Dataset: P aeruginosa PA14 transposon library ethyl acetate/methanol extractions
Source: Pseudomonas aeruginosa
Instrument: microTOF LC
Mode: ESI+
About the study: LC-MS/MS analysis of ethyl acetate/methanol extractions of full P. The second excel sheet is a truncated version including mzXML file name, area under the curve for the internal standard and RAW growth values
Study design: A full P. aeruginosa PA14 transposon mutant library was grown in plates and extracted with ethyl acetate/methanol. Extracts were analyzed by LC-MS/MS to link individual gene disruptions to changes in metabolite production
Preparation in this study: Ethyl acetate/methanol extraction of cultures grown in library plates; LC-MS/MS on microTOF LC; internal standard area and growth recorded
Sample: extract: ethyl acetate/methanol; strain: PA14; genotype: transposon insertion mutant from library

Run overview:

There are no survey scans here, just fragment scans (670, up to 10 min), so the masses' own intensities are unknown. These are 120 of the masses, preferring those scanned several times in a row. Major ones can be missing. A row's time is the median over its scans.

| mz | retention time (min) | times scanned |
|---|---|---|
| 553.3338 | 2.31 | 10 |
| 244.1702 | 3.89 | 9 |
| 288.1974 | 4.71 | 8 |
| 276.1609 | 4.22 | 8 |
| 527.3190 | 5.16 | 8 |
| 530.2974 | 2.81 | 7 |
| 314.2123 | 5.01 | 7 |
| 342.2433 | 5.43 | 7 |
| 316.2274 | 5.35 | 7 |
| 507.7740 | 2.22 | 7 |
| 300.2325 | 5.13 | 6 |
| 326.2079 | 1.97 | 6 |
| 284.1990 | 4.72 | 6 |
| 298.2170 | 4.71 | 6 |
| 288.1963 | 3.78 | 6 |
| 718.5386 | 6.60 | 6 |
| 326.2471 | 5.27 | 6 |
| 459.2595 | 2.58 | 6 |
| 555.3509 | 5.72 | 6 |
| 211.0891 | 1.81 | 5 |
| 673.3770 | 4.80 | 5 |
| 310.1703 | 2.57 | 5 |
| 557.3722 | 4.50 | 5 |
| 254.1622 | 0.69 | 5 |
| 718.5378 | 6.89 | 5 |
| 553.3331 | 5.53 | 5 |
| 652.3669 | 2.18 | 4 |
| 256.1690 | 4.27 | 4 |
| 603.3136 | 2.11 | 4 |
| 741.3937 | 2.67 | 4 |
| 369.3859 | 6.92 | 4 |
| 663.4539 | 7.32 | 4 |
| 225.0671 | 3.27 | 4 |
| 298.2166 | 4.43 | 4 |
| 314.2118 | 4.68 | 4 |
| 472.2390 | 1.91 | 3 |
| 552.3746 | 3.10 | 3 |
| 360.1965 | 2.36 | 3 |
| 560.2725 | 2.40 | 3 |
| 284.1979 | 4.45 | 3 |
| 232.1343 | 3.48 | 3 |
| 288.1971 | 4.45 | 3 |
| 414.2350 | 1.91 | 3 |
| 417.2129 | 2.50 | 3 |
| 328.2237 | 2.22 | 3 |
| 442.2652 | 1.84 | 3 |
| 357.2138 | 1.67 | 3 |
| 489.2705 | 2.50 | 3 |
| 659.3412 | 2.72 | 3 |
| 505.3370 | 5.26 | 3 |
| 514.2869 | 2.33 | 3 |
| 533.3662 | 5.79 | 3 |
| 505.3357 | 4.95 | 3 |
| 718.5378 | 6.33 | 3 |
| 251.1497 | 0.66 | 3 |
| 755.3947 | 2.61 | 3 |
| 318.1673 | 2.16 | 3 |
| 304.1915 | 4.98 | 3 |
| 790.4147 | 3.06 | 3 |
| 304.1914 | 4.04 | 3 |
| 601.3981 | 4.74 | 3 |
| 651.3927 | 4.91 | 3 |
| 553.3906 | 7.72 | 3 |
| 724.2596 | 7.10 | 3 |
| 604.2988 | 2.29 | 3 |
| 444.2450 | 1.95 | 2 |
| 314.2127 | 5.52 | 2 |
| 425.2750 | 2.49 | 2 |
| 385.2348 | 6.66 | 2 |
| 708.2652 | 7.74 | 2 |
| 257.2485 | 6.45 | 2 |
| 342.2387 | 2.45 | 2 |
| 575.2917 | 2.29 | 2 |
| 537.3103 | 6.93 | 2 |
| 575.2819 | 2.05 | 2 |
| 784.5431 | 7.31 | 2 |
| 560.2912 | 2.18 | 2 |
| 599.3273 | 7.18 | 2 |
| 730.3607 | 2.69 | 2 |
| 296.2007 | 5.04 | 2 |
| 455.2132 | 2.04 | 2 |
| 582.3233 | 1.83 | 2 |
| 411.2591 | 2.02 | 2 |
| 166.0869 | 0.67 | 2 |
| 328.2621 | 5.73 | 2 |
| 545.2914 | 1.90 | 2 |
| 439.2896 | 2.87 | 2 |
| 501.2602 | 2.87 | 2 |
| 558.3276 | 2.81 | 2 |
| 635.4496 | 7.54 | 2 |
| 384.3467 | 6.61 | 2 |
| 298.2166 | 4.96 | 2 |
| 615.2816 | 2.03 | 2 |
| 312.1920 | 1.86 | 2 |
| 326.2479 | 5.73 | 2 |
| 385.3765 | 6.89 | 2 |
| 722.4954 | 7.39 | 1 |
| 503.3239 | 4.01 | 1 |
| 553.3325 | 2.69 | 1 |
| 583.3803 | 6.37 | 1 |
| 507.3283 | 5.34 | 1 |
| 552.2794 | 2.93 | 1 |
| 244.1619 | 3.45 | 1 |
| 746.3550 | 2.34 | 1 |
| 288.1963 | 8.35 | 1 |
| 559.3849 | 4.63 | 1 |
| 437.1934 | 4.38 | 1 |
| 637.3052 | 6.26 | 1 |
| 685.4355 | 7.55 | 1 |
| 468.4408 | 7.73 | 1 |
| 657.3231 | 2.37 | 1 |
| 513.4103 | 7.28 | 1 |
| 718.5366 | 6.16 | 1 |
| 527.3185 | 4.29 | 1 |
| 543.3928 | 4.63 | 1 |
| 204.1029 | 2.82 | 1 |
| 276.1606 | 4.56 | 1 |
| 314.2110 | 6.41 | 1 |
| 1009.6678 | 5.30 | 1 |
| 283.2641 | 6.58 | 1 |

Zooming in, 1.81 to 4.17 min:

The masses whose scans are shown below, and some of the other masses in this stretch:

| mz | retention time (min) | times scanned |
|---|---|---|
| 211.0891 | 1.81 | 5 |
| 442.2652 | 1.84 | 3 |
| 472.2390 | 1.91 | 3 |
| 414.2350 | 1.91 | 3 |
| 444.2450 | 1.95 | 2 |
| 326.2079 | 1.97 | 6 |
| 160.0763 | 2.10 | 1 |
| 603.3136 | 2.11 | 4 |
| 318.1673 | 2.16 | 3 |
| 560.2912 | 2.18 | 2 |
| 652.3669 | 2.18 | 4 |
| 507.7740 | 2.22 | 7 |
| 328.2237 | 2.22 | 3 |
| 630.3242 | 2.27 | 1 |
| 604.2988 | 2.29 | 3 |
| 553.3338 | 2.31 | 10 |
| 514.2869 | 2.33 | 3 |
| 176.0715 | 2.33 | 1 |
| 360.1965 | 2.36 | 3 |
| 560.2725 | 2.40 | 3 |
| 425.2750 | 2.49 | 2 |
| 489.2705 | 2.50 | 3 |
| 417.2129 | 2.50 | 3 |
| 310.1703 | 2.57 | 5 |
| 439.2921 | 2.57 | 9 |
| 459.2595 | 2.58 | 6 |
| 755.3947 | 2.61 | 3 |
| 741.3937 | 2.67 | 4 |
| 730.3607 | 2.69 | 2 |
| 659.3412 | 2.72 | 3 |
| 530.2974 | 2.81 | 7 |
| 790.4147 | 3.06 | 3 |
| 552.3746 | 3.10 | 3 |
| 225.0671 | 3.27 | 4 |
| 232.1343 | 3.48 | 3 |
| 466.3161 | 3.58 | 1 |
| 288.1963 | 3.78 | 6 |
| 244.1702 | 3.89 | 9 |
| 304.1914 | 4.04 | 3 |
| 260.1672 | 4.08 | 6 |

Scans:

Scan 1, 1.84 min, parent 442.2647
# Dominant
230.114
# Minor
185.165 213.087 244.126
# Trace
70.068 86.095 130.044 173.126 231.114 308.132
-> Ion C20H36N5O6+, likely [M+H]+ of C20H35N5O6; structure open. Estimated probability 0.93.
Annotated peaks:
86.095 C5H12N+
185.165 C10H21N2O+
213.087 C9H13N2O4+
230.114 C9H16N3O4+
244.126 C5H18N5O6+
Chance of each structure for C20H35N5O6 [M+H]+:
CCC(C)C(N)C(=O)NC(C(=O)N1CCCC1C(=O)NC(CC(N)=O)C(=O)O)C(C)C (in silico) 0.08
CC(C)CC(N)C(=O)NC(C(=O)N1CCCC1C(=O)NC(CC(N)=O)C(=O)O)C(C)C (in silico) 0.04
something else 0.88

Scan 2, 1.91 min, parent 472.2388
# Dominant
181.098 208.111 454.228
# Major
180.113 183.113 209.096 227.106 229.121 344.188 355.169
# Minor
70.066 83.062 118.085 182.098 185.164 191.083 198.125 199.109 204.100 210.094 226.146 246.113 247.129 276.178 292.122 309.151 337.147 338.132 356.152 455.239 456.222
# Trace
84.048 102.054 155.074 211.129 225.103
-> Ion C20H34N5O8+, likely [M+H]+ of C20H33N5O8; structure open. Estimated probability 0.94.
Annotated peaks:
70.066 C4H8N+
83.062 C4H7N2+
118.085 C5H12NO2+
180.113 C9H14N3O+
181.098 C9H13N2O2+
183.113 C9H15N2O2+
185.164 C10H21N2O+
191.083 C10H11N2O2+
208.111 C15H14N+
209.096 C15H13O+
211.129 C7H19N2O5+
225.103 C14H13N2O+
227.106 C15H15O2+
229.121 C15H17O2+
246.113 C14H16NO3+
247.129 C10H19N2O5+
276.178 C13H26NO5+
292.122 C9H18N5O6+
309.151 C13H25O8+
454.228 C20H32N5O7+ (loss of H2O)
Chance of each structure for C20H33N5O8 [M+H]+:
CC(C)C(NC(=O)C(CCC(=O)O)NC(=O)C1CCCN1C(=O)C(N)CCC(N)=O)C(=O)O (in silico) 0.12
something else 0.88

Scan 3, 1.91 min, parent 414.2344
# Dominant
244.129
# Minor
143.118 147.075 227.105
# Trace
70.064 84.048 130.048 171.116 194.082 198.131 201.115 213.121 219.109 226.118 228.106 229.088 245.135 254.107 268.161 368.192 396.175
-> Ion C18H32N5O6+, likely [M+H]+ of C18H31N5O6; structure open. Estimated probability 0.95.
Annotated peaks:
70.064 C4H8N+
143.118 C7H15N2O+
171.116 C13H15+
244.129 C10H18N3O4+
Chance of each structure for C18H31N5O6 [M+H]+:
CCC(C)C(NC(=O)CN)C(=O)N1CCCC1C(=O)NC(CCC(N)=O)C(=O)O (in silico) 0.11
CC(C)CC(NC(=O)CN)C(=O)N1CCCC1C(=O)NC(CCC(N)=O)C(=O)O (in silico) 0.05
something else 0.84

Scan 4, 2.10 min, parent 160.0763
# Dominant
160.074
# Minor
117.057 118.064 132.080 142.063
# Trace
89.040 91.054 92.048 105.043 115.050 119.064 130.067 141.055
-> Ion C10H10NO+, likely [M+H]+ of C10H9NO; structure open. Estimated probability 0.96.
Annotated peaks:
89.040 C7H5+ (loss of C3H5NO)
91.054 C7H7+ (loss of C3H3NO)
92.048 C6H6N+ (loss of C4H4O)
118.064 C8H8N+ (loss of C2H2O)
130.067 C9H8N+ (loss of CH2O)
132.080 C9H10N+ (loss of CO)
142.063 C10H8N+ (loss of H2O)
160.074 C10H10NO+ precursor
Chance of each structure for C10H9NO [M+H]+:
Hydroxymethylquinoline, Cc1cc(O)c2ccccc2n1 0.12
something else 0.88

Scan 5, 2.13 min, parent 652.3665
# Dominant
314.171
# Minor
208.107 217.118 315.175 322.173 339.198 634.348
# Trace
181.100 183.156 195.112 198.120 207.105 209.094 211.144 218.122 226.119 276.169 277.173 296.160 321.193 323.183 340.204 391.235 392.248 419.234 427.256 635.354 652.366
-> Ion C30H50N7O9+, likely [M+H]+ of C30H49N7O9; structure open. Estimated probability 0.98.
Annotated peaks:
208.107 C10H14N3O2+
211.144 C11H19N2O2+
226.119 C10H16N3O3+
652.366 C30H50N7O9+ precursor
Chance of each structure for C30H49N7O9 [M+H]+:
CC(C)CC(NC(=O)C1CCCN1C(=O)C(N)CCC(N)=O)C(=O)N1CCCC1C(=O)N1CCCC1C(=O)NC(C(=O)O)C(C)O (in silico) 0.08
CCC(C)C(NC(=O)C1CCCN1C(=O)C(N)CCC(N)=O)C(=O)N1CCCC1C(=O)N1CCCC1C(=O)NC(C(=O)O)C(C)O (in silico) 0.04
something else 0.88

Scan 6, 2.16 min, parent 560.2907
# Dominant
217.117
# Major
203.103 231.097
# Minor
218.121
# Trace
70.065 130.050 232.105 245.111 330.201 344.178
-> Ion C24H42N5O10+, likely [M+H]+ of C24H41N5O10; structure open. Estimated probability 0.96. Likely class: Polypeptides.
Annotated peaks:
70.065 C4H8N+
203.103 C8H15N2O4+
231.097 C9H15N2O5+
232.105 C7H14N5O4+
Chance of each structure for C24H41N5O10 [M+H]+:
CCC(C)C(NC(=O)C(CCC(=O)O)NC(=O)C(N)C(C)O)C(=O)N1CCCC1C(=O)NC(C(=O)O)C(C)O (in silico) 0.12
CC(C)CC(NC(=O)C(CCC(=O)O)NC(=O)C(N)C(C)O)C(=O)N1CCCC1C(=O)NC(C(=O)O)C(C)O (in silico) 0.07
something else 0.81

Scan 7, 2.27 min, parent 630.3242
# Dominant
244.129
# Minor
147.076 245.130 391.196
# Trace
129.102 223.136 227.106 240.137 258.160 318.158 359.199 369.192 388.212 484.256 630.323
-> Ion C30H44N7O8+, likely [M+H]+ of C30H43N7O8; structure open. Estimated probability 0.95. Likely class: Polypeptides.
Annotated peaks:
129.102 C6H13N2O+
147.076 C5H11N2O3+
630.323 C30H44N7O8+ precursor
Chance of each structure for C30H43N7O8 [M+H]+:
NCCCCC(NC(=O)C1CCC(=O)N1)C(=O)NC(Cc1ccccc1)C(=O)N1CCCC1C(=O)NC(CCC(N)=O)C(=O)O (in silico) 0.23
something else 0.77

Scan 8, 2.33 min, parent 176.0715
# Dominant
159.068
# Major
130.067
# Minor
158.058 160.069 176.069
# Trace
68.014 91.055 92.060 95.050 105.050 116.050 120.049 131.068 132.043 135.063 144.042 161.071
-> Ion C10H10NO2+, likely [M+H]+ of C10H9NO2; structure open. Estimated probability 0.96. Likely class: Quinolines and derivatives.
Annotated peaks:
91.055 C7H7+ (loss of C3H3NO2)
116.050 C8H6N+ (loss of C2H4O2)
176.069 C10H10NO2+ precursor
Chance of each structure for C10H9NO2 [M+H]+:
1-hydroxy-2-methylquinolin-4-one, Cc1cc(=O)c2ccccc2n1O 0.46
something else 0.54

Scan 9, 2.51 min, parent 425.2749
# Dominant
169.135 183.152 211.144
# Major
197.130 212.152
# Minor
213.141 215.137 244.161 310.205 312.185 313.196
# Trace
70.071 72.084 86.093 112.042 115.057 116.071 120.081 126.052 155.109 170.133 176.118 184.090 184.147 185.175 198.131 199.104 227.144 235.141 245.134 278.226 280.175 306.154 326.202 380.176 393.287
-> The ion is C21H37N4O5+. Possibly formed in the source. Estimated probability 1.00.
Annotated peaks:
116.071 C5H10NO2+
120.081 C8H10N+
169.135 C9H17N2O+
176.118 C10H14N3+
185.175 C9H21N4+
199.104 C4H15N4O5+
211.144 C11H19N2O2+
215.137 C10H19N2O3+
227.144 C16H19O+
235.141 C8H19N4O4+

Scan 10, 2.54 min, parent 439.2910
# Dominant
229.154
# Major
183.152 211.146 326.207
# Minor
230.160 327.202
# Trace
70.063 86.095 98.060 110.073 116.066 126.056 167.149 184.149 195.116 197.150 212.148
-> Ion C22H39N4O5+, likely [M+H]+ of C22H38N4O5; structure open. Estimated probability 0.96.
Annotated peaks:
86.095 C5H12N+
98.060 C5H8NO+
126.056 C6H8NO2+
195.116 C15H15+
229.154 C11H21N2O3+
326.207 C16H28N3O4+
327.202 C15H27N4O4+
Chance of each structure for C22H38N4O5 [M+H]+:
CC(C)CC(N)C(=O)N1CCCC1C(=O)N1CCCC1C(=O)NC(CC(C)C)C(=O)O 0.13
CCC(C)C(N)C(=O)N1CCCC1C(=O)N1CCCC1C(=O)NC(CC(C)C)C(=O)O (in silico) 0.06
CCC(C)C(N)C(=O)N1CCCC1C(=O)N1CCCC1C(=O)NC(C(=O)O)C(C)CC (in silico) 0.05
CCC(C)C(NC(=O)C1CCCN1C(=O)C1CCCN1C(=O)C(N)CC(C)C)C(=O)O (in silico) 0.04
something else 0.72

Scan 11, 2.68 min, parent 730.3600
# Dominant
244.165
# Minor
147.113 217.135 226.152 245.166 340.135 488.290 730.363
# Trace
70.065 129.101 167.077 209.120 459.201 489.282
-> Ion C35H52N7O8S+, likely [M+H]+ of C35H51N7O8S; structure open. Estimated probability 0.97.
Annotated peaks:
70.065 C4H8N+
147.113 C6H15N2O2+
244.165 C11H22N3O3+
730.363 C35H52N7O8S+ precursor
Chance of each structure for C35H51N7O8S [M+H]+:
CSCCC(NC(=O)C1CCC(=O)N1)C(=O)N1CCCC1C(=O)NC(Cc1ccccc1)C(=O)N1CCCC1C(=O)NC(CCCCN)C(=O)O (in silico) 0.22
something else 0.78

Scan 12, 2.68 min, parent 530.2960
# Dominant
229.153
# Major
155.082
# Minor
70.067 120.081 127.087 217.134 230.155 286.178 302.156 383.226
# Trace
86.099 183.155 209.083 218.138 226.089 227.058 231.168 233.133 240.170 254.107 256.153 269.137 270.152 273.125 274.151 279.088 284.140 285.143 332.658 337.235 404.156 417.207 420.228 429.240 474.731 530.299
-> Ion C27H40N5O6+, likely [M+H]+ of C27H39N5O6; structure open. Estimated probability 0.93. Likely class: Polypeptides.
Annotated peaks:
70.067 C4H8N+
120.081 C8H10N+
127.087 C6H11N2O+
155.082 C7H11N2O2+
209.083 C12H9N4+
217.134 C13H17N2O+
226.089 C14H12NO2+
229.153 C11H21N2O3+
233.133 C18H17+
274.151 C10H20N5O4+
285.143 C13H21N2O5+
404.156 C18H22N5O6+
530.299 C27H40N5O6+ precursor
Chance of each structure for C27H39N5O6 [M+H]+:
CCC(C)C(NC(=O)C1CCCN1C(=O)CNC(=O)C1CCCN1C(=O)C(N)Cc1ccccc1)C(=O)O 0.38
CC(C)CC(NC(=O)C1CCCN1C(=O)CNC(=O)C1CCCN1C(=O)C(N)Cc1ccccc1)C(=O)O (in silico) 0.12
something else 0.50

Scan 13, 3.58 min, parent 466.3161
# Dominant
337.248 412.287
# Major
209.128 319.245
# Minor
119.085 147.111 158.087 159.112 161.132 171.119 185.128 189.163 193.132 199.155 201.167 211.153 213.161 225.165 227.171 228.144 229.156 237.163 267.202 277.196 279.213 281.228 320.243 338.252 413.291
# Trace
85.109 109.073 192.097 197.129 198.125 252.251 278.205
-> The ion is C26H44NO6+. Estimated probability 0.99.
Annotated peaks:
119.085 C9H11+
161.132 C12H17+
189.163 C14H21+
225.165 C17H21+
229.156 C16H21O+
237.163 C18H21+
320.243 C16H34NO5+
412.287 C26H38NO3+ (loss of 3 H2O)

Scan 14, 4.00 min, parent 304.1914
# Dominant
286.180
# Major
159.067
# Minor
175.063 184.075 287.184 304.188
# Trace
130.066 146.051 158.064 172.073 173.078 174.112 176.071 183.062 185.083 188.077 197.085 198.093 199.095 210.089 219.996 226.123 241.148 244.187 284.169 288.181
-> Ion formula probably C18H26NO3+. Estimated probability 0.61.
Annotated peaks:
176.071 C10H10NO2+
286.180 C18H24NO2+ (loss of H2O)
304.188 C18H26NO3+ precursor

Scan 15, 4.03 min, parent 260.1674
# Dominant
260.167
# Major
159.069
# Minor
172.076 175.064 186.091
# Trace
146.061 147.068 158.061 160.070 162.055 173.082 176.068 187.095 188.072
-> Reads as calcium adduct ion (CaC15H26N+). Estimated probability 0.70.

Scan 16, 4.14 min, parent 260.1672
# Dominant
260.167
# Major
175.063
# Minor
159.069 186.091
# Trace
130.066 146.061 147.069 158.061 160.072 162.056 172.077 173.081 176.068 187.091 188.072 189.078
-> Reads as calcium adduct ion (CaC15H26N+). Estimated probability 0.70.

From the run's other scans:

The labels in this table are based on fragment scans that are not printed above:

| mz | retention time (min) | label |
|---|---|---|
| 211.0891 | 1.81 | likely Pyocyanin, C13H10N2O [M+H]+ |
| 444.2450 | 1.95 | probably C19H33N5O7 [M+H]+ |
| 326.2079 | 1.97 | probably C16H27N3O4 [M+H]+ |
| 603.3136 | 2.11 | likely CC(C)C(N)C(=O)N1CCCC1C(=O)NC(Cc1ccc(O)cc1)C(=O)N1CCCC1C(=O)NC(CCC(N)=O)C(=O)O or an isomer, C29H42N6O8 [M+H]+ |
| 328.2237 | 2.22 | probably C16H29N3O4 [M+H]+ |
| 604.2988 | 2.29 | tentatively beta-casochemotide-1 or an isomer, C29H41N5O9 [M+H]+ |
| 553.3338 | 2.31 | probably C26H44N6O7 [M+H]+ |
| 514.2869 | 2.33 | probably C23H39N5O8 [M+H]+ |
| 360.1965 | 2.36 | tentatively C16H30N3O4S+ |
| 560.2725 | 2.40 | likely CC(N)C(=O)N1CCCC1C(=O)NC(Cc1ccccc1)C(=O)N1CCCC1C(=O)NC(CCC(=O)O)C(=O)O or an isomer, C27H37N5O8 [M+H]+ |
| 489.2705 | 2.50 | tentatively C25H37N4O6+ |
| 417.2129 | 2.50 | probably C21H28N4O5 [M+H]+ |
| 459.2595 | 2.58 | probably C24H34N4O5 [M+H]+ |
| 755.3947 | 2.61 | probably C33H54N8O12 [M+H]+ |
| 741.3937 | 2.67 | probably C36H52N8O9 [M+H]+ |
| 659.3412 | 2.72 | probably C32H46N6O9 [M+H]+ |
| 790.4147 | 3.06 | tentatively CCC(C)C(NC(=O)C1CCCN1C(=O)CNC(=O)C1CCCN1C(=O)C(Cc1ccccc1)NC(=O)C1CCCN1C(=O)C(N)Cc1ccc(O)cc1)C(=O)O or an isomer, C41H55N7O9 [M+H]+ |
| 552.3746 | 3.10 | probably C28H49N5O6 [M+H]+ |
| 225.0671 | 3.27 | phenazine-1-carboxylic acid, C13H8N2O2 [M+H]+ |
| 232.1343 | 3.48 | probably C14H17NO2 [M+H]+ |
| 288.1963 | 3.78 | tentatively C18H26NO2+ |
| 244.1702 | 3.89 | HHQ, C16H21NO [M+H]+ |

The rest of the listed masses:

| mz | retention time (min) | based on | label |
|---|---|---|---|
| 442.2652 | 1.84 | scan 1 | probably C20H35N5O6 [M+H]+ |
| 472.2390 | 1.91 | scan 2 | probably C20H33N5O8 [M+H]+ |
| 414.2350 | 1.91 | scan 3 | probably C18H31N5O6 [M+H]+ |
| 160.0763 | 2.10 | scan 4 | probably C10H9NO [M+H]+ |
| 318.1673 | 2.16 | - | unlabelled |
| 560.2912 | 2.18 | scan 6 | probably C24H41N5O10 [M+H]+ |
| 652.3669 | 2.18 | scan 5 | probably C30H49N7O9 [M+H]+ |
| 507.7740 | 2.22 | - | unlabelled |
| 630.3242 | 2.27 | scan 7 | probably C30H43N7O8 [M+H]+ |
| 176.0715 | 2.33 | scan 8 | probably C10H9NO2 [M+H]+ |
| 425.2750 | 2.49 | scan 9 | C21H37N4O5+ |
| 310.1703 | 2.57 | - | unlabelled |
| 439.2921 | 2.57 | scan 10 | probably C22H38N4O5 [M+H]+ |
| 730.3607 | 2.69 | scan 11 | probably C35H51N7O8S [M+H]+ |
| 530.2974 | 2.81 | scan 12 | probably C27H39N5O6 [M+H]+ |
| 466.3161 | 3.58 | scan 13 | C26H44NO6+ |
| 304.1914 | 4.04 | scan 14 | tentatively C18H26NO3+ |
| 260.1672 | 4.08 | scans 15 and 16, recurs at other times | probably a calcium adduct ion (perhaps background, or a peak's tail) |